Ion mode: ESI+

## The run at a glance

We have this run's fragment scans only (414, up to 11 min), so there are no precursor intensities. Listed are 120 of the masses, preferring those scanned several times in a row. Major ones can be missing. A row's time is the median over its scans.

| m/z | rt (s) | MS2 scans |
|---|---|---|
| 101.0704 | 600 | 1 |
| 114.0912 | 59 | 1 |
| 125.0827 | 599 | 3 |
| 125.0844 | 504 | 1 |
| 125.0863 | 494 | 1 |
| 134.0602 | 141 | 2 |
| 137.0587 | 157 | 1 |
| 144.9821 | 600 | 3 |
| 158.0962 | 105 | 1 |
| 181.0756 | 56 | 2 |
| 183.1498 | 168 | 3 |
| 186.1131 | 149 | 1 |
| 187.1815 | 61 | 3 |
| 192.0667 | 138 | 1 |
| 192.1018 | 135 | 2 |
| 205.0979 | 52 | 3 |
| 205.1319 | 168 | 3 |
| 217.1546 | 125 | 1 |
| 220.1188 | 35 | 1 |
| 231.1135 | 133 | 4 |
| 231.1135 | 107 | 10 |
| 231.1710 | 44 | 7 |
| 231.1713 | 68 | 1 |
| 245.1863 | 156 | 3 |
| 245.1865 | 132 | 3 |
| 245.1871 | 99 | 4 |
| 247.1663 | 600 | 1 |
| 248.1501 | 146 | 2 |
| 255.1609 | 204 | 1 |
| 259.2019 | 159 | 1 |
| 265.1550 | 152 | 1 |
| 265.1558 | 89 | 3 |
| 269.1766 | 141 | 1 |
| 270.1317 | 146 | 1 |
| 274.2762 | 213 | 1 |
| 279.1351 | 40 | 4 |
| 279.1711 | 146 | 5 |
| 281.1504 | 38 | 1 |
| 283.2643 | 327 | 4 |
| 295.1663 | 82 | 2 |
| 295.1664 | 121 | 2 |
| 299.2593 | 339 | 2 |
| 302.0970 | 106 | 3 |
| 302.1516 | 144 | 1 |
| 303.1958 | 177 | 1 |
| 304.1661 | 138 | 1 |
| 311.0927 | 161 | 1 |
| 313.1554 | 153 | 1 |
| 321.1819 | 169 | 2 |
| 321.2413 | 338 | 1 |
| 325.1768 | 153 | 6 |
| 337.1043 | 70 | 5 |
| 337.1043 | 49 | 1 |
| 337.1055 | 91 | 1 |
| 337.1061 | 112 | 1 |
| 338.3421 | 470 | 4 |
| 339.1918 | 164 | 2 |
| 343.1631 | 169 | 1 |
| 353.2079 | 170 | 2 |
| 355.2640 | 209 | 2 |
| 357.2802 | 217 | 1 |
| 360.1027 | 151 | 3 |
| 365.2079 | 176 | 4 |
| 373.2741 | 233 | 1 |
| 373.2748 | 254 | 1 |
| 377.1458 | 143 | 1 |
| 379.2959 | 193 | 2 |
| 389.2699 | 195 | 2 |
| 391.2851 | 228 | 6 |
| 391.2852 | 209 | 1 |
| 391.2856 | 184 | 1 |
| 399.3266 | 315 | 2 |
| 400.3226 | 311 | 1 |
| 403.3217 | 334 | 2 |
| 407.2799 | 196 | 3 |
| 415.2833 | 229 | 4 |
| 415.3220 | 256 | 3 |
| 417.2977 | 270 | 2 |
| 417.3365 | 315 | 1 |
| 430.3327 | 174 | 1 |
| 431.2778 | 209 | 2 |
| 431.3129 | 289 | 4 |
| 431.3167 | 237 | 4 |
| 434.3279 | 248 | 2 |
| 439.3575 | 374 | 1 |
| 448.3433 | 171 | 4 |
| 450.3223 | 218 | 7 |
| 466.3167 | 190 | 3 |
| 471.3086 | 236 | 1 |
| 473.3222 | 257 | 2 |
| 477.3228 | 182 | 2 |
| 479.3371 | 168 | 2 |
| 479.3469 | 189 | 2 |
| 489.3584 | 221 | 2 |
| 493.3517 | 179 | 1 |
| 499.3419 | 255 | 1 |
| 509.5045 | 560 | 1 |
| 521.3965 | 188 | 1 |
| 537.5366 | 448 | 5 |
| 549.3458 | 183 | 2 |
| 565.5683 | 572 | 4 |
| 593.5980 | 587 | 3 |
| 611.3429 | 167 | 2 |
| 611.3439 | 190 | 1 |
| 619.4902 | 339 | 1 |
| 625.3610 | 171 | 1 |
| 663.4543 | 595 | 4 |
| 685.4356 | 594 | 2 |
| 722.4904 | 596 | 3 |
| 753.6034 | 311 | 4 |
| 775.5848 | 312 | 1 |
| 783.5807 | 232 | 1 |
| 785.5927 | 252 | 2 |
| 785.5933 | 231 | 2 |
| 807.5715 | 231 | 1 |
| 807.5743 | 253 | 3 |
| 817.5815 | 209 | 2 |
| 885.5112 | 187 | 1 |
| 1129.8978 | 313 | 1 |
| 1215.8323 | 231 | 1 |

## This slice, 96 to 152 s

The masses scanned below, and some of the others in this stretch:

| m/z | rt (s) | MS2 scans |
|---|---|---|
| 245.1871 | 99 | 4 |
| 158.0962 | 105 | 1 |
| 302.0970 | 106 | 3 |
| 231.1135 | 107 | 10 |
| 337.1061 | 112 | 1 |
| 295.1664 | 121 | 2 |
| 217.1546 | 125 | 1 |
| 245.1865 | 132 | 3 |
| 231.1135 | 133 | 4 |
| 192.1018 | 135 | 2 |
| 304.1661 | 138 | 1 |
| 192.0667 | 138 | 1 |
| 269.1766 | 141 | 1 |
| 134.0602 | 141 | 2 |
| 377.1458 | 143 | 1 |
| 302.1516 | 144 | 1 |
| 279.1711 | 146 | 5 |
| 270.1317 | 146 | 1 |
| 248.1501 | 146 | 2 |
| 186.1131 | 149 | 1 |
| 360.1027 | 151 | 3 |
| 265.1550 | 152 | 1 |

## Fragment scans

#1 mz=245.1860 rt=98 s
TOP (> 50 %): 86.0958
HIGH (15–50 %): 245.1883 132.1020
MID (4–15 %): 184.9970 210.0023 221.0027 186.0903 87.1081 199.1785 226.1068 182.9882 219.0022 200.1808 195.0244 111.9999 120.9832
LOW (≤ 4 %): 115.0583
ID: C12H25N2O3+; most likely C12H24N2O3 as [M+H]+. No structure assigned. Likely class: Carboxylic acids and derivatives. This scan alone may not settle the call.
Peak assignments: 245.1883: C12H25N2O3+ (precursor); 132.1020: C6H14NO2+ (loss of C6H11NO); 86.0958: C5H12N+ (loss of C7H13NO3)
Possible structures for C12H24N2O3 [M+H]+ (probability): 17% Leucylleucine, CC(C)CC(N)C(=O)NC(CC(C)C)C(=O)O; 10% H-Leu-Ile-OH, CCC(C)C(NC(=O)C(N)CC(C)C)C(=O)O; 5% H-Ile-Leu-OH, CCC(C)C(N)C(=O)NC(CC(C)C)C(=O)O; 68% something else

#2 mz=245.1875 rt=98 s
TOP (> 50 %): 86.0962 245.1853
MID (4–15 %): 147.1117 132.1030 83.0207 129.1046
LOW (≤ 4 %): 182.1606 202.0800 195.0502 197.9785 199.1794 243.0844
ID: C12H25N2O3+; most likely C12H24N2O3 as [M+H]+. No structure assigned. Likely class: Carboxylic acids and derivatives. This scan alone may not settle the call.
Peak assignments: 245.1853: C12H25N2O3+ (precursor); 147.1117: C6H15N2O2+ (loss of C6H10O); 86.0962: C5H12N+ (loss of C7H13NO3)
Possible structures for C12H24N2O3 [M+H]+ (probability): 14% Leucylleucine, CC(C)CC(N)C(=O)NC(CC(C)C)C(=O)O; 5% H-Leu-Ile-OH, CCC(C)C(NC(=O)C(N)CC(C)C)C(=O)O; 3% H-Ile-Leu-OH, CCC(C)C(N)C(=O)NC(CC(C)C)C(=O)O; 78% something else

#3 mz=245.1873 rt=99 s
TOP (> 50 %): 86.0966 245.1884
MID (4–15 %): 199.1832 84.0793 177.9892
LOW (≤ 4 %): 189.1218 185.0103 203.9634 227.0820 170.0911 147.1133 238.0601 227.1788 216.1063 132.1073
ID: Low-mass fragments fit 86.0966 C5H12N+. Possible markers: 86.0966 (leucine or isoleucine immonium). Candidate ion formulas, none certain: C12H25N2O3+, score 0.57. If right, neutral C12H24N2O3, [M+H]+. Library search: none.

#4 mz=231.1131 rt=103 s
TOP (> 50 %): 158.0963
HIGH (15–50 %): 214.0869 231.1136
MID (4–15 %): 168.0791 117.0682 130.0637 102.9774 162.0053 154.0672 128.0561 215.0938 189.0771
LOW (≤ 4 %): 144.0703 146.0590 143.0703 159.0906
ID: Likely Tetrahydroharman-3-carboxylic acid, CC1NC(C(=O)O)Cc2c1[nH]c1ccccc21 (C13H14N2O2, [M+H]+). Likely class: Harmala alkaloids.
Peak assignments: 231.1136: C13H15N2O2+ (precursor); 214.0869: C13H12NO2+ (loss of NH3); 158.0963: C11H12N+ (loss of C2H3NO2)
Possible structures for C13H14N2O2 [M+H]+ (probability): 71% Tetrahydroharman-3-carboxylic acid, CC1NC(C(=O)O)Cc2c1[nH]c1ccccc21; 29% something else

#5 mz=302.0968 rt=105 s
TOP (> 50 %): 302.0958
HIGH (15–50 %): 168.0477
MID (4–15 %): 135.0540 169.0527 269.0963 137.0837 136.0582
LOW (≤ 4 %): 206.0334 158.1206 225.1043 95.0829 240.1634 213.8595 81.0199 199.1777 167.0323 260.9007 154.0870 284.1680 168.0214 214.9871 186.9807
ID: Composition C15H16N3O2S+; not identified further. This scan alone may not settle the call.

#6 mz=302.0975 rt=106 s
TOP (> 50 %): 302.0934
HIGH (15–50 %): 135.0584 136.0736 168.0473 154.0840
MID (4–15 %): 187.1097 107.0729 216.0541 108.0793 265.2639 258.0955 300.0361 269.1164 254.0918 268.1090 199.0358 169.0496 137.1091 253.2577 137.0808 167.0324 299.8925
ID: Ion formula probably C15H16N3O2S+. This scan alone may not settle the call.

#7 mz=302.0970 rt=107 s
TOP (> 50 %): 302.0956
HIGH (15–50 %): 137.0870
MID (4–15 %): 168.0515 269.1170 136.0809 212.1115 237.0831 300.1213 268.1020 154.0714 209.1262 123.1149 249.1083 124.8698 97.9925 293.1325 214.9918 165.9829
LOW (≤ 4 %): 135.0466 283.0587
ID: Composition C15H16N3O2S+; not identified further. This scan alone may not settle the call.

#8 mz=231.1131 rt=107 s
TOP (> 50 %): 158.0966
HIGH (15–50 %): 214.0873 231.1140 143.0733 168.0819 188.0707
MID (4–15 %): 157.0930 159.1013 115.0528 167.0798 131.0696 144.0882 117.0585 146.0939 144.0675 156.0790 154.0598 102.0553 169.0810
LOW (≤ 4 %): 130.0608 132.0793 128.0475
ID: Tentatively Tetrahydroharman-3-carboxylic acid, CC1NC(C(=O)O)Cc2c1[nH]c1ccccc21 (C13H14N2O2, [M+H]+). Likely class: Harmala alkaloids. This scan alone may not settle the call.
Peak assignments: 231.1140: C13H15N2O2+ (precursor); 214.0873: C13H12NO2+ (loss of NH3); 188.0707: C11H10NO2+ (loss of C2H5N); 158.0966: C11H12N+ (loss of C2H3NO2); 143.0733: C10H9N+•; 102.0553: C4H8NO2+ (loss of C9H7N)
Possible structures for C13H14N2O2 [M+H]+ (probability): 70% Tetrahydroharman-3-carboxylic acid, CC1NC(C(=O)O)Cc2c1[nH]c1ccccc21; 30% something else

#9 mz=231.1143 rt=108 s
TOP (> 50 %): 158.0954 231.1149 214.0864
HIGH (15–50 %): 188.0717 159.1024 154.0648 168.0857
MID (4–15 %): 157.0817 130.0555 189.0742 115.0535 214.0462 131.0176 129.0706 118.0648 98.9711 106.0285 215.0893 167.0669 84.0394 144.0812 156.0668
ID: Losses from the precursor: NH3 to 214.0864. Candidate ion formulas, none certain: C13H15N2O2+, score 0.69. If right, neutral C13H14N2O2, [M+H]+. Assuming C13H15N2O2+: assigned ions: 214.0864 C13H12NO2+, 188.0717 C11H10NO2+, 158.0954 C11H12N+, 154.0648 C11H8N+, 144.0812 C10H10N+, 129.0706 C10H9+, 118.0648 C8H8N+, 115.0535 C9H7+, 106.0285 C6H4NO+. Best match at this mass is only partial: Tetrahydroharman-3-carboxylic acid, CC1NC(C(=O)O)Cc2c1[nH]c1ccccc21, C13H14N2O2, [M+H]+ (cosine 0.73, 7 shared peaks).

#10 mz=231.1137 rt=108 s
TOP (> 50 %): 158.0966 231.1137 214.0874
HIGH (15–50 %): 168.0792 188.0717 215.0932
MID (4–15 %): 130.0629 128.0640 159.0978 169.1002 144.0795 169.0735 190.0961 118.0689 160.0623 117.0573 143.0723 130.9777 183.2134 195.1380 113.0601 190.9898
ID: Likely Tetrahydroharman-3-carboxylic acid, CC1NC(C(=O)O)Cc2c1[nH]c1ccccc21 (C13H14N2O2, [M+H]+). Likely class: Harmala alkaloids.
Peak assignments: 231.1137: C13H15N2O2+ (precursor); 214.0874: C13H12NO2+ (loss of NH3); 188.0717: C11H10NO2+ (loss of C2H5N); 158.0966: C11H12N+ (loss of C2H3NO2); 113.0601: C6H9O2+ (loss of C7H6N2)
Possible structures for C13H14N2O2 [M+H]+ (probability): 78% Tetrahydroharman-3-carboxylic acid, CC1NC(C(=O)O)Cc2c1[nH]c1ccccc21; 22% something else

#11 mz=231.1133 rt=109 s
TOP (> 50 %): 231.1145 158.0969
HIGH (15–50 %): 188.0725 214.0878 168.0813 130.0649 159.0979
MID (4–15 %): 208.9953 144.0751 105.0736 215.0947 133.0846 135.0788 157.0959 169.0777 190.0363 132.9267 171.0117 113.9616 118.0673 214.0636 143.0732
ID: Low-mass fragments fit 158.0969 C11H12N+, 130.0649 C9H8N+. Possible markers: 130.0649 (indole methylene). No confident formula. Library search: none.

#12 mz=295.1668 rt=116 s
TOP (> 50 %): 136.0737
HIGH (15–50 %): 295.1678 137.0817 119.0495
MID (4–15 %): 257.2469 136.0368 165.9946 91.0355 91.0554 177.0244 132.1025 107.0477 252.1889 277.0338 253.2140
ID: Tentatively H-Tyr-Leu-OH, CC(C)CC(NC(=O)C(N)Cc1ccc(O)cc1)C(=O)O or a related isomer (C15H22N2O4, [M+H]+). Likely class: Carboxylic acids and derivatives. This scan alone may not settle the call.
Peak assignments: 295.1678: C15H23N2O4+ (precursor); 137.0817: C5H13O4+ (loss of C10H10N2); 132.1025: C6H14NO2+ (loss of C9H9NO2); 119.0495: C8H7O+ (loss of C7H16N2O3)

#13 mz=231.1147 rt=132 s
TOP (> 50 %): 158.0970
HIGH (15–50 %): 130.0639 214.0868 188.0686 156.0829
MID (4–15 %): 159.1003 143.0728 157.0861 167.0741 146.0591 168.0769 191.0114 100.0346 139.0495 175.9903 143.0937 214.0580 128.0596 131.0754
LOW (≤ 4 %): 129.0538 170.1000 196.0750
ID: Likely Tetrahydroharman-3-carboxylic acid, CC1NC(C(=O)O)Cc2c1[nH]c1ccccc21 (C13H14N2O2, [M+H]+). This scan alone may not settle the call.
Peak assignments: 214.0868: C13H12NO2+ (loss of NH3); 158.0970: C11H12N+ (loss of C2H3NO2); 146.0591: C9H8NO+ (loss of C4H7NO); 143.0728: C10H9N+•; 139.0495: C6H7N2O2+ (loss of C7H8); 130.0639: C9H8N+ indolylmethyl (quinolinium)
Possible structures for C13H14N2O2 [M+H]+ (probability): 71% Tetrahydroharman-3-carboxylic acid, CC1NC(C(=O)O)Cc2c1[nH]c1ccccc21; 29% something else

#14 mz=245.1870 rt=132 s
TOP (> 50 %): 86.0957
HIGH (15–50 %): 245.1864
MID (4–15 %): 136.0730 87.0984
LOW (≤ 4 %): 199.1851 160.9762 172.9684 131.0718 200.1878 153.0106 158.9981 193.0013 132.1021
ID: C12H25N2O3+; most likely C12H24N2O3 as [M+H]+. No structure assigned. Likely class: Carboxylic acids and derivatives.
Peak assignments: 245.1864: C12H25N2O3+ (precursor); 86.0957: C5H12N+ (loss of C7H13NO3)
Possible structures for C12H24N2O3 [M+H]+ (probability): 6% Isoleucylisoleucine, CCC(C)C(N)C(=O)NC(C(=O)O)C(C)CC; 5% Leucylleucine, CC(C)CC(N)C(=O)NC(CC(C)C)C(=O)O; 5% H-Leu-Ile-OH, CCC(C)C(NC(=O)C(N)CC(C)C)C(=O)O; 4% H-Ile-Leu-OH, CCC(C)C(N)C(=O)NC(CC(C)C)C(=O)O; 80% something else

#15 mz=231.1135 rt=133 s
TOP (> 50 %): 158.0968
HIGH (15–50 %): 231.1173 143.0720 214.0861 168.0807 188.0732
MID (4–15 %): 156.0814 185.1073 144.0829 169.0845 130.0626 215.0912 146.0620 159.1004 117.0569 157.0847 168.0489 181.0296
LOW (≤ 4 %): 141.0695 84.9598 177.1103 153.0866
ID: Likely Tetrahydroharman-3-carboxylic acid, CC1NC(C(=O)O)Cc2c1[nH]c1ccccc21 (C13H14N2O2, [M+H]+). Likely class: Harmala alkaloids.
Peak assignments: 214.0861: C13H12NO2+ (loss of NH3); 185.1073: C12H13N2+ (loss of CH2O2); 168.0807: C12H10N+ (loss of CH5NO2); 158.0968: C11H12N+ (loss of C2H3NO2); 156.0814: C11H10N+ (loss of C2H5NO2); 143.0720: C10H9N+•
Possible structures for C13H14N2O2 [M+H]+ (probability): 83% Tetrahydroharman-3-carboxylic acid, CC1NC(C(=O)O)Cc2c1[nH]c1ccccc21; 17% something else

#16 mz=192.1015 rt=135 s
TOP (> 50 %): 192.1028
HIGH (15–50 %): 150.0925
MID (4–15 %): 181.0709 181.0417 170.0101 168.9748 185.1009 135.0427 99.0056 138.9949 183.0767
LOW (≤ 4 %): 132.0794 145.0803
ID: Ion formula probably C11H14NO2+. This scan alone may not settle the call.

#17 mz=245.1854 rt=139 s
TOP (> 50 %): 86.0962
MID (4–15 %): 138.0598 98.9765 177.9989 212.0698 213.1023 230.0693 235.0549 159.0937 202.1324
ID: Ion formula probably C12H25N2O3+. Likely class: Carboxylic acids and derivatives.
Peak assignments: 86.0962: C5H12N+ (loss of C7H13NO3)
Possible structures for C12H24N2O3 [M+H]+ (probability): 29% Leucylleucine, CC(C)CC(N)C(=O)NC(CC(C)C)C(=O)O; 71% something else

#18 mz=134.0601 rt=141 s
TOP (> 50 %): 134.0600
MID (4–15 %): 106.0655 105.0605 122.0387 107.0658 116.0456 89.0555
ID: C8H8NO+; most likely C8H7NO as [M+H]+. No structure assigned.

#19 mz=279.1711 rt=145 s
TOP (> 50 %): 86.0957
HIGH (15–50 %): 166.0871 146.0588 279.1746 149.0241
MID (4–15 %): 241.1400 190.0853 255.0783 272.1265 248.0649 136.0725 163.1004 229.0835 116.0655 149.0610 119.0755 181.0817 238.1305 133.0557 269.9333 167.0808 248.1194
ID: C15H23N2O3+; most likely C15H22N2O3 as [M+H]+. No structure assigned. Likely class: Carboxylic acids and derivatives.
Peak assignments: 190.0853: C11H12NO2+ (loss of C4H11NO); 167.0808: C8H11N2O2+ (loss of C7H12O); 166.0871: C9H12NO2+ (loss of C6H11NO); 149.0241: C8H5O3+ (loss of C7H18N2); 146.0588: C9H8NO+ (loss of C6H15NO2); 86.0957: C5H12N+ (loss of C10H11NO3)
Possible structures for C15H22N2O3 [M+H]+ (probability): 10% H-Ile-Phe, CCC(C)C(N)C(=O)NC(Cc1ccccc1)C(=O)O; 90% something else

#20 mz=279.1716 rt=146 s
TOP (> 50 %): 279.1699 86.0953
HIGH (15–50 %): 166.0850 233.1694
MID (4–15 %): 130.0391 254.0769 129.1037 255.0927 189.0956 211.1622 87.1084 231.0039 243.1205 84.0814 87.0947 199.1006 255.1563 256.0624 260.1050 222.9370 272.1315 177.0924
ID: C15H23N2O3+; most likely C15H22N2O3 as [M+H]+. No structure assigned.
Peak assignments: 279.1699: C15H23N2O3+ (precursor); 166.0850: C9H12NO2+ (loss of C6H11NO); 86.0953: C5H12N+ (loss of C10H11NO3); 84.0814: C5H10N+ (loss of C10H13NO3)

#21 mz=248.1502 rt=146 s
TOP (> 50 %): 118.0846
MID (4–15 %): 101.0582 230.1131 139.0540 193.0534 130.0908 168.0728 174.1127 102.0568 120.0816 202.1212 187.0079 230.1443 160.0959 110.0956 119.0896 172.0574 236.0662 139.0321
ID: Composition C11H22NO5+; not identified further. This scan alone may not settle the call.

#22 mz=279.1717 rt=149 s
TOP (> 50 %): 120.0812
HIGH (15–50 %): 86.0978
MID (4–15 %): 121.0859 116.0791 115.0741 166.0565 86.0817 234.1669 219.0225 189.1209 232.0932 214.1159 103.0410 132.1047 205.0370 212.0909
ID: C15H23N2O3+; most likely C15H22N2O3 as [M+H]+. No structure assigned. Likely class: Carboxylic acids and derivatives. This scan alone may not settle the call.
Peak assignments: 120.0812: C8H10N+ (loss of C7H13NO3); 115.0741: C6H11O2+ (loss of C9H12N2O)
Possible structures for C15H22N2O3 [M+H]+ (probability): 8% H-Leu-Phe-OH, CC(C)CC(N)C(=O)NC(Cc1ccccc1)C(=O)O; 7% H-Ile-Phe, CCC(C)C(N)C(=O)NC(Cc1ccccc1)C(=O)O; 5% 2-(2-aminohexanoylamino)-3-phenylpropanoic acid, CCCCC(N)C(=O)NC(Cc1ccccc1)C(=O)O; 80% something else

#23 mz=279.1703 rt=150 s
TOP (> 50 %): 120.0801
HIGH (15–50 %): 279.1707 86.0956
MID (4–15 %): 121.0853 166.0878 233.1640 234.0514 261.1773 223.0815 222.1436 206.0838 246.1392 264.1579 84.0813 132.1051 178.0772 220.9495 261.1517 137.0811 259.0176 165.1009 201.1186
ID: C15H23N2O3+; most likely C15H22N2O3 as [M+H]+. No structure assigned. Likely class: Carboxylic acids and derivatives. This scan alone may not settle the call.
Peak assignments: 279.1707: C15H23N2O3+ (precursor); 233.1640: C14H21N2O+ (loss of CH2O2); 165.1009: C9H13N2O+ (loss of C6H10O2); 120.0801: C8H10N+ (loss of C7H13NO3); 86.0956: C5H12N+ (loss of C10H11NO3); 84.0813: C5H10N+ (loss of C10H13NO3)
Possible structures for C15H22N2O3 [M+H]+ (probability): 8% H-Leu-Phe-OH, CC(C)CC(N)C(=O)NC(Cc1ccccc1)C(=O)O; 7% H-Ile-Phe, CCC(C)C(N)C(=O)NC(Cc1ccccc1)C(=O)O; 5% 2-(2-aminohexanoylamino)-3-phenylpropanoic acid, CCCCC(N)C(=O)NC(Cc1ccccc1)C(=O)O; 80% something else

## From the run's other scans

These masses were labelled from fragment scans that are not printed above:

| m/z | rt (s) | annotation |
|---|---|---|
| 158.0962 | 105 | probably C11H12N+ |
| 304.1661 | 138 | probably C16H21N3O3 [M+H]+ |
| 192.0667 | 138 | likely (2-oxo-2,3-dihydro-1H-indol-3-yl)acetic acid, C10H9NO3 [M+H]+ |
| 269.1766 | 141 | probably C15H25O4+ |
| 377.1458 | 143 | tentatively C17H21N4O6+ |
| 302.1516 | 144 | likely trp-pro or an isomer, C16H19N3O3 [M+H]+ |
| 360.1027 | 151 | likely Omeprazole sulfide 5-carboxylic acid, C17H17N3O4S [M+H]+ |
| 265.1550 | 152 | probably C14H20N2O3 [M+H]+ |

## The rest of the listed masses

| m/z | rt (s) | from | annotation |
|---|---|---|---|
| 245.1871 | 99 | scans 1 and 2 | probably C12H24N2O3 [M+H]+ |
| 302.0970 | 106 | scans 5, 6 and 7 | probably C15H16N3O2S+ |
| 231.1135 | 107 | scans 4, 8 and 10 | likely Tetrahydroharman-3-carboxylic acid, C13H14N2O2 [M+H]+ |
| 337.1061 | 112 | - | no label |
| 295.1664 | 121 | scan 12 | tentatively H-Tyr-Leu-OH or an isomer, C15H22N2O4 [M+H]+ |
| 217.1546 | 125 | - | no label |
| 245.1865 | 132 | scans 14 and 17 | probably C12H24N2O3 [M+H]+ |
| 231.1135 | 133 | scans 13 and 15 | likely Tetrahydroharman-3-carboxylic acid, C13H14N2O2 [M+H]+ |
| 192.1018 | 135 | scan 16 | tentatively C11H14NO2+ |
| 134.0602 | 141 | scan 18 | probably C8H7NO [M+H]+ |
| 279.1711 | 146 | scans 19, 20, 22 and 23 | probably C15H22N2O3 [M+H]+ |
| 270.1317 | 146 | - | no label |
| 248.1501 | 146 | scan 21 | probably C11H22NO5+ |
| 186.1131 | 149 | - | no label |